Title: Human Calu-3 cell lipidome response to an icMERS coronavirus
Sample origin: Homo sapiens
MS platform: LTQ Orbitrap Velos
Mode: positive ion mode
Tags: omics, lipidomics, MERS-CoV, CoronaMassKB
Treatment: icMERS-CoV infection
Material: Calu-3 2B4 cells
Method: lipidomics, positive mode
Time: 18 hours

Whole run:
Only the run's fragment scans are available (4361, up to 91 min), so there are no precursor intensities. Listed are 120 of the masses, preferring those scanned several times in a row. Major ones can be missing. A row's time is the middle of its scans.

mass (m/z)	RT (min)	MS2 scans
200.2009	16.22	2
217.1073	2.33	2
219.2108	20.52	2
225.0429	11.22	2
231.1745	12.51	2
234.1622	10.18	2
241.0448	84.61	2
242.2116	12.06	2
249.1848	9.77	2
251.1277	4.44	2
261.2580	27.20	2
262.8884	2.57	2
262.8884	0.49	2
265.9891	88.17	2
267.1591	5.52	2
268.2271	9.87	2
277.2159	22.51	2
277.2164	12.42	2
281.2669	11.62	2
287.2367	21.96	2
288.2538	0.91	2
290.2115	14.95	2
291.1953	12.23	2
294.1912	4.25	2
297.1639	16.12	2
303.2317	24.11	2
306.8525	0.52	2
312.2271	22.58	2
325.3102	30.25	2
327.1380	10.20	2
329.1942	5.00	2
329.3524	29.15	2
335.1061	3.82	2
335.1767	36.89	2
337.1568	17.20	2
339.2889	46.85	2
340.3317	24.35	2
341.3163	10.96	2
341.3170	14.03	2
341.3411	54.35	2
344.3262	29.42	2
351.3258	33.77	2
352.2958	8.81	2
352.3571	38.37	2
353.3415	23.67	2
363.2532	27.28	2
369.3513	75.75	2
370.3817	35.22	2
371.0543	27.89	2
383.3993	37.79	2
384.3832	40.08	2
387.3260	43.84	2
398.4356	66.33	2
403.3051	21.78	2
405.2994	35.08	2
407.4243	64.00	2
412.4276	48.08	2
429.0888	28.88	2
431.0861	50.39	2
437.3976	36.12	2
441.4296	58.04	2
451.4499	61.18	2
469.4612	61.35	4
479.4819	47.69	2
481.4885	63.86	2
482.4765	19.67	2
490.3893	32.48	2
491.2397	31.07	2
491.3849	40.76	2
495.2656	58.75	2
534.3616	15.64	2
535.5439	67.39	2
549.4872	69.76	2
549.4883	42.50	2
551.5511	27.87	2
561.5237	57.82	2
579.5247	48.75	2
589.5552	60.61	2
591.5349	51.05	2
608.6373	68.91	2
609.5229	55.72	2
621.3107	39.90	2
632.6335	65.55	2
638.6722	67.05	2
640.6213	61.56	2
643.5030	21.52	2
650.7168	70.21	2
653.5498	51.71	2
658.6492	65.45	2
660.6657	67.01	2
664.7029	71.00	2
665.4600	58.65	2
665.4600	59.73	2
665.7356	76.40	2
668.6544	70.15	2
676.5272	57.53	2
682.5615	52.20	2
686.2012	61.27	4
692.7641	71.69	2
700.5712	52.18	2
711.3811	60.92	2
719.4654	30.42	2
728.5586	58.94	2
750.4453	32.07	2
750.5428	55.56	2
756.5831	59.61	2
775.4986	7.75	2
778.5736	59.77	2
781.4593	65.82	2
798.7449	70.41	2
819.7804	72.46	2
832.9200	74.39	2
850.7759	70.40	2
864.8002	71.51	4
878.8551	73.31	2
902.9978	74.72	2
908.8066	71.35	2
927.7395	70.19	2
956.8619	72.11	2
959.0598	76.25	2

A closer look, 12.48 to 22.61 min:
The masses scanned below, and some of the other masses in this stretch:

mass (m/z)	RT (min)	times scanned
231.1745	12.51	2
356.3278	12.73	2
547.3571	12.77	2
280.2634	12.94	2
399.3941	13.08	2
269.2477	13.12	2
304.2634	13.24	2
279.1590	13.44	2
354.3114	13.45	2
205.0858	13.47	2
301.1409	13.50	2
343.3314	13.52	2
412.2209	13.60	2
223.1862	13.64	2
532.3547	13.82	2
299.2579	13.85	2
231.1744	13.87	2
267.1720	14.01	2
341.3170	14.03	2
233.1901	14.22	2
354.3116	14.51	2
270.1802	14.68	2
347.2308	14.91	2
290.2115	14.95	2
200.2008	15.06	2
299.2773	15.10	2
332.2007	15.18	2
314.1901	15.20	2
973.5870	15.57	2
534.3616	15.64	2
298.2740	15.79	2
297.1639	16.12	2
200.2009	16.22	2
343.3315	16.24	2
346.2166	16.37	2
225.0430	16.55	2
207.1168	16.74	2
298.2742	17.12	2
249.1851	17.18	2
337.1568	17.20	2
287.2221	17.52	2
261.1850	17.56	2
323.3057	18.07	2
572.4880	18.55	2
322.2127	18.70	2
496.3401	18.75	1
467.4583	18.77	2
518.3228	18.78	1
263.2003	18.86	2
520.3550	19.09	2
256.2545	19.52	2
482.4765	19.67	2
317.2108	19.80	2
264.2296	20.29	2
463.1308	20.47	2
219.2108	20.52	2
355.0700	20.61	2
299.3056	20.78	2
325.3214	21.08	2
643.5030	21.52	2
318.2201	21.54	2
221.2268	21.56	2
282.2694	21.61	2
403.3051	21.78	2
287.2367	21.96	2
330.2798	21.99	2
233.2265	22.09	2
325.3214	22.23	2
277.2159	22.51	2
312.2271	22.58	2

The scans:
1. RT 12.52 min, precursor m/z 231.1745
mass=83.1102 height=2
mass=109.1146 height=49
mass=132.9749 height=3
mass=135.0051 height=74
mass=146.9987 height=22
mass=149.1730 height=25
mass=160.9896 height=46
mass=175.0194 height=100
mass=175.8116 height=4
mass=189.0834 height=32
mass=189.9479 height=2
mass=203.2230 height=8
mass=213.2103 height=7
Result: Composition C16H23O+; not identified further. This scan alone may not settle the call. Some main peaks are unassigned, so the spectrum may be mixed.

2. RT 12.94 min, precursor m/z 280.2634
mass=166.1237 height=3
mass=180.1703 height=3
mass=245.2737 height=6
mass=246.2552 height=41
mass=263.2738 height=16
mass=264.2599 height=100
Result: Composition C18H34NO+; not identified further. This scan alone may not settle the call. Some main peaks are unassigned, so the spectrum may be mixed.

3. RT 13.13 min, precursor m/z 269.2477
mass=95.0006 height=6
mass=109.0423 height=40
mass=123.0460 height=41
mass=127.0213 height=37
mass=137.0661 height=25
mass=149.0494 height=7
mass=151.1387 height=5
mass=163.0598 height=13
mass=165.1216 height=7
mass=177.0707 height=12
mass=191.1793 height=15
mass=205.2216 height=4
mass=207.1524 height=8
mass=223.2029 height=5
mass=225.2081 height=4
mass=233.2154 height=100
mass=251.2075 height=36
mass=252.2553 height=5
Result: Composition C17H33O2+; not identified further. This scan alone may not settle the call. Some main peaks are unassigned, so the spectrum may be mixed.

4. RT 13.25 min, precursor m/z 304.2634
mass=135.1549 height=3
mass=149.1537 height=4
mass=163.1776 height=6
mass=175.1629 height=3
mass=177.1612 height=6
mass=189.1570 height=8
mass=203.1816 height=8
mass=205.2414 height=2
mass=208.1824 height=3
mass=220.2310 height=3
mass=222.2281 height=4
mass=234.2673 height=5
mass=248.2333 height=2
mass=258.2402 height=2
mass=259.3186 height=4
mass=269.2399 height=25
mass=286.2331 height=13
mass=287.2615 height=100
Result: Best ion formula, uncertain: C20H34NO+.
Annotated peaks:
287.2615: C20H33N+•

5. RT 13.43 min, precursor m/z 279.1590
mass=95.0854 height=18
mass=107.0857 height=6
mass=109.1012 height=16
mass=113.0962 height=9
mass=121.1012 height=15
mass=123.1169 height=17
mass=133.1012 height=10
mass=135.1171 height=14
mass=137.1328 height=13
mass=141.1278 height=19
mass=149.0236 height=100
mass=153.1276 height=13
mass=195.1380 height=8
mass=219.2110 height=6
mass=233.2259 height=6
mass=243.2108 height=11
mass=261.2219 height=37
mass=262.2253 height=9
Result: Likely formula C16H22O4 ([M+H]+, ion C16H23O4+).
Annotated peaks:
95.0854: C7H11+
107.0857: C8H11+
109.1012: C8H13+
113.0962: C7H13O+
121.1012: C9H13+
123.1169: C9H15+
133.1012: C10H13+
135.1171: C10H15+
137.1328: C10H17+
141.1278: C9H17O+
149.0236: C8H5O3+
153.1276: C10H17O+
195.1380: C12H19O2+ (loss of C4H4O2)

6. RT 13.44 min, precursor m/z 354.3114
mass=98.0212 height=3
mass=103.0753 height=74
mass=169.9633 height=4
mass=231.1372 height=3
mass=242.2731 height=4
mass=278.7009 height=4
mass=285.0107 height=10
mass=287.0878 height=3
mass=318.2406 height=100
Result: Likely siloxane background ion. This scan alone may not settle the call.

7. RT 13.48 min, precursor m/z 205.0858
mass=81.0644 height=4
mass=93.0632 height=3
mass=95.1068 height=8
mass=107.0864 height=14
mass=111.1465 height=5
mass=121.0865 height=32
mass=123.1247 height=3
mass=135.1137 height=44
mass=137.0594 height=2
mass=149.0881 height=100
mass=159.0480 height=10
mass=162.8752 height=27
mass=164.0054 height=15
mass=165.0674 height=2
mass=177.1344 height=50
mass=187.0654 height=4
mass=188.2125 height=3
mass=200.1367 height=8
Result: Composition C12H13O3+; not identified further. This scan alone may not settle the call. Some main peaks are unassigned, so the spectrum may be mixed.

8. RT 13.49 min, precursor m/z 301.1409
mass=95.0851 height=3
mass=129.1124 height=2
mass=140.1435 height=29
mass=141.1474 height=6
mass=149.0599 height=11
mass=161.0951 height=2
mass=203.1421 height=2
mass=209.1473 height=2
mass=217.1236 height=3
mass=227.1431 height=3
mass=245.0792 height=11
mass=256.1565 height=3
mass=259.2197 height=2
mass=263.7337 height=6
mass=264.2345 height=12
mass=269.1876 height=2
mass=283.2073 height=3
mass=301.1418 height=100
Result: Composition C16H22NaO4+; not identified further. This scan alone may not settle the call.

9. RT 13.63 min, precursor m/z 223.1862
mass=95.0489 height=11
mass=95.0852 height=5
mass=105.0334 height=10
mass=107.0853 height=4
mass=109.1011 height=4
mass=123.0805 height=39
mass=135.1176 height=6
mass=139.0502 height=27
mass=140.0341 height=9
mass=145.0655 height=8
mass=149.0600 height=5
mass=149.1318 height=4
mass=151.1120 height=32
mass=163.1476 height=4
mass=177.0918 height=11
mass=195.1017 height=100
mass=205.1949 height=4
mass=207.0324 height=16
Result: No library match. No confident formula.

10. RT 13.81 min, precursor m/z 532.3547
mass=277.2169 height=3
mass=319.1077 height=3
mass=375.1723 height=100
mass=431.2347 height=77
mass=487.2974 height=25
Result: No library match. Formula candidates: C31H51NO4P+, score 0.85. Top candidate: [M+H]+ of C31H50NO4P. Under C31H51NO4P+: fragments: 487.2974 C29H44O4P+, 431.2347 C25H36O4P+, 375.1723 C21H28O4P+. Losses from the precursor: C2H7N to 487.2974.

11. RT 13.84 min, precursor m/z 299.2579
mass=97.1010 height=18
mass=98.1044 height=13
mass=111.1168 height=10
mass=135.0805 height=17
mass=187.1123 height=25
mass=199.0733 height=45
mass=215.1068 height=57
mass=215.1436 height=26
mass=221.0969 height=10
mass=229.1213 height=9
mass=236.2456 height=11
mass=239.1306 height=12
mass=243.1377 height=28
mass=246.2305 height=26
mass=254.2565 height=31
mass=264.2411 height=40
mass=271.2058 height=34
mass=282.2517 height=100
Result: Best ion formula, uncertain: C18H35O3+. The call may need more than this one scan. Some main peaks are unassigned, so the spectrum may be mixed.

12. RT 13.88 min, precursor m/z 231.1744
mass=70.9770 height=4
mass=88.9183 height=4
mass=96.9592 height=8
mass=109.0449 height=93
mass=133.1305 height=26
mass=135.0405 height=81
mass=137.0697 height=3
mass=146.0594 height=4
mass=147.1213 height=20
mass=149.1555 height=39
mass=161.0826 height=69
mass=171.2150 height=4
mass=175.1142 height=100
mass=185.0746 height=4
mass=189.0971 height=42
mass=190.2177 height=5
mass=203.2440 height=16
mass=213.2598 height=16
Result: Composition C16H23O+; not identified further. This scan alone may not settle the call. Some main peaks are unassigned, so the spectrum may be mixed.

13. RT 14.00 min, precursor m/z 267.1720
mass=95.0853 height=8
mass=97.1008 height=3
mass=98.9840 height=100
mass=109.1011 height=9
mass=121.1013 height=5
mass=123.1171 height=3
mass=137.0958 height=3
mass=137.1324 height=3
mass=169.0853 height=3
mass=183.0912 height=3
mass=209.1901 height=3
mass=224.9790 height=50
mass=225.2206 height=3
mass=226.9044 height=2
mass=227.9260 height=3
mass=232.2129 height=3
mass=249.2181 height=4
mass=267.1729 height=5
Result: Best ion formula, uncertain: C12H28O4P+. This scan alone may not settle the call.
Annotated peaks:
95.0853: C7H11+
98.9840: H4O4P+
109.1011: C8H13+
121.1013: C9H13+
267.1729: C12H28O4P+ precursor

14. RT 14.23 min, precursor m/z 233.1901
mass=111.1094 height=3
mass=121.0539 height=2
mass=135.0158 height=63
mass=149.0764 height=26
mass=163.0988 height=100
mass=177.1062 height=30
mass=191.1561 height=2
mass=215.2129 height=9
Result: Composition C16H25O+; not identified further. This scan alone may not settle the call. Some main peaks are unassigned, so the spectrum may be mixed.

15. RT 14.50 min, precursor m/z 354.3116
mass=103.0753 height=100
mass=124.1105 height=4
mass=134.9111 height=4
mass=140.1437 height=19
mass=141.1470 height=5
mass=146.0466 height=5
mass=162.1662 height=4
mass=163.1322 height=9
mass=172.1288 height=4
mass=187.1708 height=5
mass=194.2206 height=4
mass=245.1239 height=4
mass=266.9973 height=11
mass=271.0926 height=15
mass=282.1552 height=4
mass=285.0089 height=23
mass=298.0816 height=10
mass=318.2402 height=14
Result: Likely siloxane background ion. This scan alone may not settle the call.

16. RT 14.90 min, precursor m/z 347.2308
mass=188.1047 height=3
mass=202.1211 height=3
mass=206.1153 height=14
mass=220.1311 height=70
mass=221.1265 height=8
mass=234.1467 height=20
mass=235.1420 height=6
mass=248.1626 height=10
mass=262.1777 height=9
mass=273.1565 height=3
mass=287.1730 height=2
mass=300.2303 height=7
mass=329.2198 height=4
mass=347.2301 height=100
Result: Best ion formula, uncertain: C18H32N2NaO3+.
Annotated peaks:
202.1211: C11H17NNaO+
206.1153: C10H17NNaO2+
220.1311: C11H19NNaO2+
221.1265: C10H18N2NaO2+
234.1467: C12H21NNaO2+
235.1420: C11H20N2NaO2+
248.1626: C13H23NNaO2+ (loss of C5H9NO)
262.1777: C14H25NNaO2+ (loss of C4H7NO)
273.1565: C14H22N2NaO2+ (loss of C4H10O)
329.2198: C18H30N2NaO2+ (loss of H2O)
347.2301: C18H32N2NaO3+ precursor

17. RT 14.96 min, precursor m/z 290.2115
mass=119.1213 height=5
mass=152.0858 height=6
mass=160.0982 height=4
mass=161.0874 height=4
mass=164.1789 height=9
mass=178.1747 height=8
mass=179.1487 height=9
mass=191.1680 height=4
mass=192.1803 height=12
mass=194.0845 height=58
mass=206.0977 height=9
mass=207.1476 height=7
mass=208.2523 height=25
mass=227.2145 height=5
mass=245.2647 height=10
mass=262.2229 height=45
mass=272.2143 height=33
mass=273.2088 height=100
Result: Best ion formula, uncertain: C18H28NO2+. Some main peaks are unassigned, so the spectrum may be mixed.

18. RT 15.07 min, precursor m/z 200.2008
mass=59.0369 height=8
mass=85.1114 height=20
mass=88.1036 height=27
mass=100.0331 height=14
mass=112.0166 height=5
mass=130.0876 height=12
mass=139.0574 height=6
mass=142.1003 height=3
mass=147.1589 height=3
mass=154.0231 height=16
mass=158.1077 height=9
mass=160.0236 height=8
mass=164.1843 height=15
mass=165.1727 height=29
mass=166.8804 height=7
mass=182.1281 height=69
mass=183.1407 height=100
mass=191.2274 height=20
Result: Best ion formula, uncertain: C12H26NO+. Some main peaks are unassigned, so the spectrum may be mixed.

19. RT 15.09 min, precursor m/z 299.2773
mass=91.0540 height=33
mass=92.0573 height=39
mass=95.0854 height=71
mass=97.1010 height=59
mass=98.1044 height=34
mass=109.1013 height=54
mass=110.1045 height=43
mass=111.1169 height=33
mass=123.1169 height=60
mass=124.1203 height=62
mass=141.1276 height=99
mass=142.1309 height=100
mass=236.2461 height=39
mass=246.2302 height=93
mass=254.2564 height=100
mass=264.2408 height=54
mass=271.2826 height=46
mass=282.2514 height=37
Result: Best ion formula, uncertain: C18H36NO2+. The selected precursor is its M+1 isotope peak.

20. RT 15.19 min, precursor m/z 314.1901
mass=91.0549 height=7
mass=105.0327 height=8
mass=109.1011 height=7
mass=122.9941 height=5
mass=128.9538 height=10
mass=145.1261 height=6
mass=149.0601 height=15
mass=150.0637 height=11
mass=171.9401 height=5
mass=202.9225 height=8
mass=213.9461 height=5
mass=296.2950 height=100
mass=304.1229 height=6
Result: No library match. No confident formula. By mass alone: 109.1011 C8H13+, 91.0549 C7H7+.

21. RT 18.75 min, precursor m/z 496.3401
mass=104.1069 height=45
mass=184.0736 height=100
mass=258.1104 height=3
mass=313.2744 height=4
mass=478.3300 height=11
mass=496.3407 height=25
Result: Lipid: LPC 16:0 (C24H50NO7P, [M+H]+). Branching and the place of the chain on the backbone are not determined.
Annotated peaks:
104.1069: C5H14NO+
184.0736: C5H15NO4P+
478.3300: C24H49NO6P+ (loss of H2O)
496.3407: C24H51NO7P+ precursor

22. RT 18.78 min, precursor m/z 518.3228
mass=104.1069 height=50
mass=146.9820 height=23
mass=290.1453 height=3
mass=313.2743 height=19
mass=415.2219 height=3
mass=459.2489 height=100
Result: Appears at about the same time as scan 21, and the two masses fit one molecule, C24H50NO7P, as [M+H]+ there and [M+Na]+ here. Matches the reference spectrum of LPC 16:0: C24H50NO7P, ion [M+Na]+.
Annotated peaks:
104.1069: C5H14NO+
146.9820: C2H5NaO4P+
313.2743: C19H37O3+
415.2219: C19H37NaO6P+
459.2489: C21H41NaO7P+ (loss of C3H9N)

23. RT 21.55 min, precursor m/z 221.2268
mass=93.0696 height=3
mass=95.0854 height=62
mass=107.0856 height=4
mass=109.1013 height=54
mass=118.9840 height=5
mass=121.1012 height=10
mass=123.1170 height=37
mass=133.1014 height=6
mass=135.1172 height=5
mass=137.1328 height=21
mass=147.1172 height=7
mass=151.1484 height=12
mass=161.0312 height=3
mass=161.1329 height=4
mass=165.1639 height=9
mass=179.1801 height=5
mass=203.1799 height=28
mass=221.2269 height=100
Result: Composition C16H29+; not identified further.
Annotated peaks:
93.0696: C7H9+
95.0854: C7H11+
107.0856: C8H11+
109.1013: C8H13+
121.1012: C9H13+
123.1170: C9H15+ (loss of C7H14)
135.1172: C10H15+ (loss of C6H14)
137.1328: C10H17+ (loss of C6H12)
151.1484: C11H19+ (loss of C5H10)
165.1639: C12H21+ (loss of C4H8)
179.1801: C13H23+ (loss of C3H6)
221.2269: C16H29+ precursor

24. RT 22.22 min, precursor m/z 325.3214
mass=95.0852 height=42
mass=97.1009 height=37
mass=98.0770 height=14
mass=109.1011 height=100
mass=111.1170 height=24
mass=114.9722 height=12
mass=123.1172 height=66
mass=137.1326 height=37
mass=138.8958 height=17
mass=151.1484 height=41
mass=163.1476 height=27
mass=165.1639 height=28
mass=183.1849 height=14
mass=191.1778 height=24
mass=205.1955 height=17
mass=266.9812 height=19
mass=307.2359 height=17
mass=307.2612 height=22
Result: Best ion formula, uncertain: C20H41N2O+. This scan alone may not settle the call.
Annotated peaks:
95.0852: C7H11+
97.1009: C7H13+
109.1011: C8H13+
111.1170: C8H15+
123.1172: C9H15+
137.1326: C10H17+
151.1484: C11H19+
163.1476: C12H19+
165.1639: C12H21+
183.1849: C11H23N2+

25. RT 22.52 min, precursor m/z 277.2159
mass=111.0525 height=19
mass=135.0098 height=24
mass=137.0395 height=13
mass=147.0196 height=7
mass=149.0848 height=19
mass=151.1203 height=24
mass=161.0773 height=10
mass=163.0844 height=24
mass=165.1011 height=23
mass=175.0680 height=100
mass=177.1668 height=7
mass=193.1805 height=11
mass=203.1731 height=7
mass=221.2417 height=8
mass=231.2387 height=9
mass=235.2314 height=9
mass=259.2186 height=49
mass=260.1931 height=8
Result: Composition C18H29O2+; not identified further. This scan alone may not settle the call. Some main peaks are unassigned, so the spectrum may be mixed.

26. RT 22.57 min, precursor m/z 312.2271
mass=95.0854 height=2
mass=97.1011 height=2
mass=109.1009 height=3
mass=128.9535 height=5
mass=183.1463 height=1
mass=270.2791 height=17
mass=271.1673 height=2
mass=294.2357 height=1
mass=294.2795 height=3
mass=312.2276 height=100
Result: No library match. No confident formula. By mass alone: 109.1009 C8H13+, 97.1011 C7H13+, 95.0854 C7H11+.

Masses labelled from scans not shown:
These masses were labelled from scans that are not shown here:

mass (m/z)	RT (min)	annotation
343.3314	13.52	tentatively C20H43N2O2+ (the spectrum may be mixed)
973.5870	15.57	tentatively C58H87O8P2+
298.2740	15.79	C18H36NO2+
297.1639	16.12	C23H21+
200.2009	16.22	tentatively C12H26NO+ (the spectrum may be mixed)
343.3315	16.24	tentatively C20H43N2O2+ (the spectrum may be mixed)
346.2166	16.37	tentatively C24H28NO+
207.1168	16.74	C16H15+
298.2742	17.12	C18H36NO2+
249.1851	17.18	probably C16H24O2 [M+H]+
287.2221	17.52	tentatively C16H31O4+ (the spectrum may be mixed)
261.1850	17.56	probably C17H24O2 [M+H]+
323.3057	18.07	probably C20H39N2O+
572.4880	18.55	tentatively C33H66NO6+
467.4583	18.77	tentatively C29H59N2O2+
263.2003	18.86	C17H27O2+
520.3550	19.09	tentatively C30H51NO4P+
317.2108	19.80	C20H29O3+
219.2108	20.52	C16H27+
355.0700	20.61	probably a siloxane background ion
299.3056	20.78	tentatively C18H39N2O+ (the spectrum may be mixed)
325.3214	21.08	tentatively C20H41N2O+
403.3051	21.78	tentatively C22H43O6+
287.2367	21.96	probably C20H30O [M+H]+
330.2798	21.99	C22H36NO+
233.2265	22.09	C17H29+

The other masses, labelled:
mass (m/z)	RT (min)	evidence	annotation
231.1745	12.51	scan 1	probably C16H23O+ (the spectrum may be mixed)
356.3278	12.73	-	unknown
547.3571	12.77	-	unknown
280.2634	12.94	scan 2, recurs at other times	probably C18H34NO+ (the spectrum may be mixed) (perhaps background, or a peak's tail)
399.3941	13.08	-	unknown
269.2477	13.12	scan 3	probably C17H33O2+ (the spectrum may be mixed)
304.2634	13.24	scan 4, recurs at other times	tentatively C20H34NO+ (perhaps background, or a peak's tail)
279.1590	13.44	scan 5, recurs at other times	probably C16H22O4 [M+H]+ (perhaps background, or a peak's tail)
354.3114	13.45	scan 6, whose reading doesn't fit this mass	unknown
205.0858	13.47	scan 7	probably C12H13O3+ (the spectrum may be mixed)
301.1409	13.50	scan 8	probably C16H22NaO4+
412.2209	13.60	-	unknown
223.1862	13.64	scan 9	unknown
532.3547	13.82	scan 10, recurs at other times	unknown (perhaps background, or a peak's tail)
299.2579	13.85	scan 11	tentatively C18H35O3+ (the spectrum may be mixed)
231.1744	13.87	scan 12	probably C16H23O+ (the spectrum may be mixed)
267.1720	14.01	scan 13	tentatively C12H28O4P+
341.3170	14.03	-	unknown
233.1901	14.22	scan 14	probably C16H25O+ (the spectrum may be mixed)
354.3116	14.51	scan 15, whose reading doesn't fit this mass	unknown
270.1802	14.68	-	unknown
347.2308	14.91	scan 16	tentatively C18H32N2NaO3+
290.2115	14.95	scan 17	tentatively C18H28NO2+ (the spectrum may be mixed)
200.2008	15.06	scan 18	tentatively C12H26NO+ (the spectrum may be mixed)
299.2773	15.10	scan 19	perhaps an isotope peak of C18H36NO2+
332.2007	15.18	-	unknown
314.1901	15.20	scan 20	unknown
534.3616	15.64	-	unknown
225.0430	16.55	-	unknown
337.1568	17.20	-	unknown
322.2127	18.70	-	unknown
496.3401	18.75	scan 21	LPC 16:0, C24H50NO7P [M+H]+
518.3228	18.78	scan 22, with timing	probably [M+Na]+ of the molecule that gives 496.3401 (LPC 16:0)
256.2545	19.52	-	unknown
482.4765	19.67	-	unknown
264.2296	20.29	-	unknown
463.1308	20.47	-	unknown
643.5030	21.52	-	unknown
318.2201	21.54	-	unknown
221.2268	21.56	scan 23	C16H29+
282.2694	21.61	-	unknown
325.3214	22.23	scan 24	tentatively C20H41N2O+
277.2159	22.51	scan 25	probably C18H29O2+ (the spectrum may be mixed)
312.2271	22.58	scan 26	unknown

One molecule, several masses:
- At 18.75 min, 2 masses probably come from one molecule, LPC 16:0 (C24H50NO7P): 496.3401 [M+H]+ and 518.3228 [M+Na]+.